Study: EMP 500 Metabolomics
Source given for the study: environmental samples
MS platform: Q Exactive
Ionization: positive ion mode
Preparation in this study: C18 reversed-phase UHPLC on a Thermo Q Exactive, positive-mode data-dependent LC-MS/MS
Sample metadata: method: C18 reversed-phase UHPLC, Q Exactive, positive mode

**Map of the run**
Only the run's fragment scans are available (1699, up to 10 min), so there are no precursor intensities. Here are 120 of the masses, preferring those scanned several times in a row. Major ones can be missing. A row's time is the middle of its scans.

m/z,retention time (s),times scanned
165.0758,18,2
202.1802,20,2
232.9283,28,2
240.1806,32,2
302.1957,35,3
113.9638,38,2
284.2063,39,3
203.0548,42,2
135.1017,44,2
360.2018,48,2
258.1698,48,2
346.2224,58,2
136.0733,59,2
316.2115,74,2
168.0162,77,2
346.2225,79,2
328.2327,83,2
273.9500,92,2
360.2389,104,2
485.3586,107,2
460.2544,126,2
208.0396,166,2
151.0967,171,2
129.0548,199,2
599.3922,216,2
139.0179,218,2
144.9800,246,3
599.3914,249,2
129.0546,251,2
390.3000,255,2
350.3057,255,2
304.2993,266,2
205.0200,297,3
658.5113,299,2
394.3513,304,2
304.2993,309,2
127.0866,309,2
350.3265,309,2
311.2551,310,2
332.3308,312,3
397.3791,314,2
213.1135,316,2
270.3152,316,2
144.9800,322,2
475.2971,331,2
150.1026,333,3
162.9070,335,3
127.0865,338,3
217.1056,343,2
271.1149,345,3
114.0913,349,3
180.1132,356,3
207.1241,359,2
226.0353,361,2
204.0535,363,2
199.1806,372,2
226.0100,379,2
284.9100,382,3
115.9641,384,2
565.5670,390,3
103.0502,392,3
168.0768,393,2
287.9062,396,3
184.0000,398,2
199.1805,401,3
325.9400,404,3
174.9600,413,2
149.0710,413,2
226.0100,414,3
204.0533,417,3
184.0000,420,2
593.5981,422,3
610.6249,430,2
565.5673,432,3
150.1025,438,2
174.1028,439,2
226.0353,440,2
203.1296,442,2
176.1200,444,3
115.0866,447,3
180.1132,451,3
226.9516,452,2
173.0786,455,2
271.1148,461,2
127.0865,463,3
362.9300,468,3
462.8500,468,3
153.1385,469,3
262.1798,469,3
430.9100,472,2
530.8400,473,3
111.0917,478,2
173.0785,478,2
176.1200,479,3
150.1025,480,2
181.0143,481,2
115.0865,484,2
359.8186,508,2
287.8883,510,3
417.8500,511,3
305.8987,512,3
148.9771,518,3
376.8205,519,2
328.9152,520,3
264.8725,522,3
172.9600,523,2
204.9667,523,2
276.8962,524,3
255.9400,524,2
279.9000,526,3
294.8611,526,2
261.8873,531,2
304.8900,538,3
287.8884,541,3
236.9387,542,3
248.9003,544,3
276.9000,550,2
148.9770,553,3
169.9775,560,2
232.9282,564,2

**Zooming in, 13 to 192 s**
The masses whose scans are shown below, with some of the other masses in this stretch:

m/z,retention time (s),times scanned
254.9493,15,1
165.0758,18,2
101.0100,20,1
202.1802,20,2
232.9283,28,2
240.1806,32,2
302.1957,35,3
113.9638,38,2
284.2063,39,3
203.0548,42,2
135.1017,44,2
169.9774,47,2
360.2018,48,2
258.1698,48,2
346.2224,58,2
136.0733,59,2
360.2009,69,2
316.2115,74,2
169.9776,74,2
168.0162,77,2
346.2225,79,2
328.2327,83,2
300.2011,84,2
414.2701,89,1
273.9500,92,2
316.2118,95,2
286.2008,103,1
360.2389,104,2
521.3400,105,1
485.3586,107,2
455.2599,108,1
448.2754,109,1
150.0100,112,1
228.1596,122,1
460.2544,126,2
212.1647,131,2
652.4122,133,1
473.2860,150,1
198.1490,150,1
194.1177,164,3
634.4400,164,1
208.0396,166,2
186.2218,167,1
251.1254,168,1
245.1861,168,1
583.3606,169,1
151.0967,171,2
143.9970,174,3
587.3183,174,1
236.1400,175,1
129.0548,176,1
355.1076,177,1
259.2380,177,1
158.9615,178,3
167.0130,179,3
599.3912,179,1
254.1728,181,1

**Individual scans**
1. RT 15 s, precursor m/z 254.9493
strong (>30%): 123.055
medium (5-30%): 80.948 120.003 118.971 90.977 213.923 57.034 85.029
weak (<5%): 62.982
No annotation.

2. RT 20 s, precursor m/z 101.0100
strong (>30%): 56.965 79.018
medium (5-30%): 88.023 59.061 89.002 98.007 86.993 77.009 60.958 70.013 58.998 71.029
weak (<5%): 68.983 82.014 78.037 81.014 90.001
Not annotated.

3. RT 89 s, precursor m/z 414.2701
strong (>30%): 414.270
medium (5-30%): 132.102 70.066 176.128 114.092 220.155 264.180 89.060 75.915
Ion C18H40NO9+, likely [M+H]+ of C18H39NO9; structure open. Confidence 0.82.
Peak formulas, by exact mass: 70.066 C4H8N+; 89.060 C4H9O2+; 114.092 C6H12NO+; 132.102 C6H14NO2+; 176.128 C8H18NO3+; 220.155 C10H22NO4+; 264.180 C12H26NO5+; 414.270 C18H40NO9+ precursor
Structure candidates for C18H39NO9 [M+H]+, most likely first: 34% OCCOCCOCCNCCOCCOCCOCCOCCOCCO; 21% OCCOCCOCCOCCNCCOCCOCCOCCOCCO; 5% OCCOCCNCCOCCOCCOCCOCCOCCOCCO; 40% something else

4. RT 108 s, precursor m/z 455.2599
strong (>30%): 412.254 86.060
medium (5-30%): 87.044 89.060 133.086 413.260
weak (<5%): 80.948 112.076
Candidate ion formulas, none certain: C19H39N2O10+ 0.19. Mass differences fit HNCO to 412.254. By mass alone: 89.060 C4H9O2+, 87.044 C4H7O2+, 86.060 C4H8NO+. Commonly read as 89.060 (polyethylene glycol unit), though other structures fit.

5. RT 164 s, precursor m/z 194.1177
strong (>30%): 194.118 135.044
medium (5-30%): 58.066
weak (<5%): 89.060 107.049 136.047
Ion C11H16NO2+, likely [M]+ of C11H16NO2; structure open. Confidence 0.88.
Peak formulas, by exact mass: 58.066 C3H8N+; 107.049 C7H7O+ (loss of C4H9NO); 135.044 C8H7O2+ (loss of C3H9N); 194.118 C11H16NO2+ precursor
Structure candidates for C11H16NO2 [M]+, most likely first: 57% (4-carboxyphenyl)methyl-trimethylazanium, C[N+](C)(C)Cc1ccc(C(=O)O)cc1; 6% (3-carboxyphenyl)methyl-trimethylazanium, C[N+](C)(C)Cc1cccc(C(=O)O)c1; 37% something else

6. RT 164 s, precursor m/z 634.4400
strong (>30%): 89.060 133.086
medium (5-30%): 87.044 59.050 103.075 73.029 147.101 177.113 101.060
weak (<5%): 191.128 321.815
Ion C29H64NO13+, likely [M+NH4]+ of C29H60O13; structure open. Confidence 0.88. Class: Organooxygen compounds.
Peak formulas, by exact mass: 59.050 C3H7O+; 73.029 C3H5O2+; 87.044 C4H7O2+; 89.060 C4H9O2+; 101.060 C5H9O2+; 103.075 C5H11O2+; 133.086 C6H13O3+; 147.101 C7H15O3+; 177.113 C8H17O4+; 191.128 C9H19O4+
Structure candidates for C29H60O13 [M+NH4]+, most likely first: 14% CCCCOCCOCCOCCOCCOCCOCCOCCOCCOCCOCCOCCOCCOC; 86% something else

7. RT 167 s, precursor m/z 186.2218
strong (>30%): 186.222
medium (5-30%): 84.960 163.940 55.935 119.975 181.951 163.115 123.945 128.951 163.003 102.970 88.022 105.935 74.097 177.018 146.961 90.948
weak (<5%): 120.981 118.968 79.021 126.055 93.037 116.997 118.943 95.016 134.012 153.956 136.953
Ion formula C12H28N+; adduct and structure open. This scan alone may not settle the call.

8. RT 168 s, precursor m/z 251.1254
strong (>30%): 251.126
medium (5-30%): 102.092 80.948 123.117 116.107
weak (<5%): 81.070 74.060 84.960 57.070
Tentative composition C12H20NaO4+. This scan alone may not settle the call.

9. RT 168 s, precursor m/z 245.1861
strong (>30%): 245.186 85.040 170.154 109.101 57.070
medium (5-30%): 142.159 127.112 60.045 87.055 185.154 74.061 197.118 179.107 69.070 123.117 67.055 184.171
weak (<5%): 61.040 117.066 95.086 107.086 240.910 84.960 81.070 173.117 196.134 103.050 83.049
Tentative composition C12H25N2O3+. Confidence 0.65.
Peak formulas, by exact mass: 57.070 C4H9+; 60.045 C2H6NO+; 67.055 C5H7+; 69.070 C5H9+; 74.061 C3H8NO+; 81.070 C6H9+; 83.049 C5H7O+; 85.040 C3H5N2O+; 87.055 C3H7N2O+; 95.086 C7H11+; 103.050 C3H7N2O2+; 107.086 C8H11+; 109.101 C8H13+; 117.066 C4H9N2O2+; 123.117 C9H15+; 127.112 C8H15O+; 142.159 C9H20N+; 170.154 C10H20NO+ (loss of C2H5NO2); 173.117 C9H17O3+ (loss of C3H8N2); 184.171 C11H22NO+ (loss of CH3NO2); 185.154 C11H21O2+ (loss of CH4N2O); 196.134 C11H18NO2+; 245.186 C12H25N2O3+ precursor

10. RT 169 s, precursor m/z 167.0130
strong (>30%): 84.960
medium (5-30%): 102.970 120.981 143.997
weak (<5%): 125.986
Reads as inorganic or metal-containing ion. Confidence 0.80.

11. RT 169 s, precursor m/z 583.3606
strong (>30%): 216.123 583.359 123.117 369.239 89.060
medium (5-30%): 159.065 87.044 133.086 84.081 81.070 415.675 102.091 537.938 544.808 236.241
By mass alone: 133.086 C6H13O3+, 123.117 C9H15+, 89.060 C4H9O2+, 87.044 C4H7O2+, 84.081 C5H10N+, 81.070 C6H9+. Commonly read as 89.060 (polyethylene glycol unit), though other structures fit.

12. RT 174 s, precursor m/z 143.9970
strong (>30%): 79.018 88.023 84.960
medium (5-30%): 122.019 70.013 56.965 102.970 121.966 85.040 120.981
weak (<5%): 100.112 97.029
By mass alone: 79.018 C5H3O+.

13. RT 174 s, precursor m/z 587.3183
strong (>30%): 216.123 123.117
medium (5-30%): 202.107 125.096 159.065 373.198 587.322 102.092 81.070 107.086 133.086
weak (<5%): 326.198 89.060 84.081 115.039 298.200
Candidate ion formulas, none certain: C28H47N2O11+ 0.10. By mass alone: 123.117 C9H15+, 107.086 C8H11+, 81.070 C6H9+.

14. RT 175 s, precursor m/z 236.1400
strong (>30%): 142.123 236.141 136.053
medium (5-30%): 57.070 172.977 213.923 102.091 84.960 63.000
Tentative composition C11H23ClNO2+. Confidence 0.66.
Peak formulas, by exact mass: 57.070 C4H9+; 63.000 C2H4Cl+; 102.091 C5H12NO+; 136.053 C5H11ClNO+; 142.123 C8H16NO+ (loss of C3H7ClO); 236.141 C11H23ClNO2+ precursor
Structure candidates for C11H22ClNO2 [M+H]+, most likely first: 20% CC1(C)CC(O)CC(C)(C)N1OCCCl (in silico); 80% something else

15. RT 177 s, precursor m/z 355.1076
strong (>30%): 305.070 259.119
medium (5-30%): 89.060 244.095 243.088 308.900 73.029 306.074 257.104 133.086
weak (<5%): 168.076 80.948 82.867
Tentative composition C14H19N4O5S+. Confidence 0.69.
Peak formulas, by exact mass: 73.029 C3H5O2+; 89.060 C4H9O2+; 133.086 C6H13O3+; 243.088 C12H11N4O2+; 244.095 C9H14N3O5+; 257.104 C13H13N4O2+; 259.119 C13H15N4O2+ (loss of CH4O3S); 305.070 C13H13N4O3S+

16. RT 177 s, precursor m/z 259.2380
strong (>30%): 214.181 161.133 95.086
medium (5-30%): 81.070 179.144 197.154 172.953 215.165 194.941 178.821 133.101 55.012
Ion C14H31N2O2+, likely [M+H]+ of C14H30N2O2; structure open. This scan alone may not settle the call. Confidence 0.75.
Peak formulas, by exact mass: 81.070 C6H9+; 95.086 C7H11+; 133.101 C10H13+; 214.181 C12H24NO2+ (loss of C2H7N)

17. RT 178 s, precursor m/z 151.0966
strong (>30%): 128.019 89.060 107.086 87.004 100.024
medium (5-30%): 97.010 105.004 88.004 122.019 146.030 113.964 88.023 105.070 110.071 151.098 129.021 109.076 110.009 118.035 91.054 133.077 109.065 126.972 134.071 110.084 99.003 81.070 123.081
Ion formula C6H15O4+; adduct and structure open. Some main peaks are unassigned, so the spectrum may be mixed.

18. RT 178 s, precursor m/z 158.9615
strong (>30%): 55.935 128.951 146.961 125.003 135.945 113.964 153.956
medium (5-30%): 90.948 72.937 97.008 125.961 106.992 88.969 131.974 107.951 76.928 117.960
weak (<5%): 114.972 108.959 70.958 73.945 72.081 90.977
Reads as salt cluster ion. Confidence 0.80.

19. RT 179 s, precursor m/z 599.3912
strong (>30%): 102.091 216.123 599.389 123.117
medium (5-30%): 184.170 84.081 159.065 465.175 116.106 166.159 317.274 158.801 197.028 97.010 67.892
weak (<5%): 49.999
Candidate ion formulas, none certain: C31H55N2O9+ 0.28. By mass alone: 166.159 C11H20N+, 123.117 C9H15+, 84.081 C5H10N+.

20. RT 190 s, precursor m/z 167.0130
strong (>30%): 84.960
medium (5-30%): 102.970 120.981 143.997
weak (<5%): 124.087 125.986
Reads as inorganic or metal-containing ion. Confidence 0.80.

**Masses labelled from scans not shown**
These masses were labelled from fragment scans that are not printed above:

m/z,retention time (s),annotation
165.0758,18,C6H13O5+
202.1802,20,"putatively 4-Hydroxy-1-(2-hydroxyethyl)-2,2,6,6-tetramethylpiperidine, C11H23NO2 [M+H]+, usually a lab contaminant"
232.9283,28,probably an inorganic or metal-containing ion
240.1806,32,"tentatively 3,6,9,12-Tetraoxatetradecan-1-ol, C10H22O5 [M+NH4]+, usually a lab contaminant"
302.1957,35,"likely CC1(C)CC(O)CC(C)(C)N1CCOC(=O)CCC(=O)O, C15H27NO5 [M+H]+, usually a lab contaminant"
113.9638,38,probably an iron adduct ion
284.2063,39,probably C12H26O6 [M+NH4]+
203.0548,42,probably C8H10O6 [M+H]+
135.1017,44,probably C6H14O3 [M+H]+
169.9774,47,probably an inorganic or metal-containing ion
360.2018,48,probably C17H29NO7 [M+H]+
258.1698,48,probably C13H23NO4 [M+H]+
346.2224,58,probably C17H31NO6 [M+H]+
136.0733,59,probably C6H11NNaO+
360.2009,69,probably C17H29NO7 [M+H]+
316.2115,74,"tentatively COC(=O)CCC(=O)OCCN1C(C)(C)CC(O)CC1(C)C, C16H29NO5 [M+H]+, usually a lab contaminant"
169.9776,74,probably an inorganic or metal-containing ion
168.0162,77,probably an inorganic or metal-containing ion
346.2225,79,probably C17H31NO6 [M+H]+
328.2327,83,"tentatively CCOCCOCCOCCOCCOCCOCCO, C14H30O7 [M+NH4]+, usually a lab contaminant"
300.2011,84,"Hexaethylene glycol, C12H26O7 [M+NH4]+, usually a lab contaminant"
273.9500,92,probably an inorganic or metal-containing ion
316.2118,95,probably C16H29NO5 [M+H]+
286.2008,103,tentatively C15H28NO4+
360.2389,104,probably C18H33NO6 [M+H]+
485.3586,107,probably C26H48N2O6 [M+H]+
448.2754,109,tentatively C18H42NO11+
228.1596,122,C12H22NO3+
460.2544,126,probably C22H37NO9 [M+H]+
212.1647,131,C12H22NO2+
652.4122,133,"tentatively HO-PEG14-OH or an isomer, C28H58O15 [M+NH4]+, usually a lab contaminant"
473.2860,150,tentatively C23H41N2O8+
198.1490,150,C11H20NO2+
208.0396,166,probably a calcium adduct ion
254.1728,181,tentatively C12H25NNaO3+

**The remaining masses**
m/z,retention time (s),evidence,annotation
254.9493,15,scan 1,no label
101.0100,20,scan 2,no label
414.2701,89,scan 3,probably C18H39NO9 [M+H]+
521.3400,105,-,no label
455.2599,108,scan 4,no label
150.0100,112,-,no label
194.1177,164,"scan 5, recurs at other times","probably C11H16NO2 [M]+ (perhaps background, or a peak's tail)"
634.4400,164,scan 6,probably C29H60O13 [M+NH4]+
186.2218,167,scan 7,probably C12H28N+
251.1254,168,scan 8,tentatively C12H20NaO4+
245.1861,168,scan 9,tentatively C12H25N2O3+
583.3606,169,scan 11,no label
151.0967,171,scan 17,probably C6H15O4+ (the spectrum may be mixed)
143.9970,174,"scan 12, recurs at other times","no label (perhaps background, or a peak's tail)"
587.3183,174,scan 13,no label
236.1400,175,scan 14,tentatively C11H23ClNO2+
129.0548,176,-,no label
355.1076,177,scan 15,tentatively C14H19N4O5S+
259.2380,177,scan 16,probably C14H30N2O2 [M+H]+
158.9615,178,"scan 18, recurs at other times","probably a salt cluster ion (perhaps background, or a peak's tail)"
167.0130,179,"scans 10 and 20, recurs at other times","probably an inorganic or metal-containing ion (perhaps background, or a peak's tail)"
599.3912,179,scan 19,no label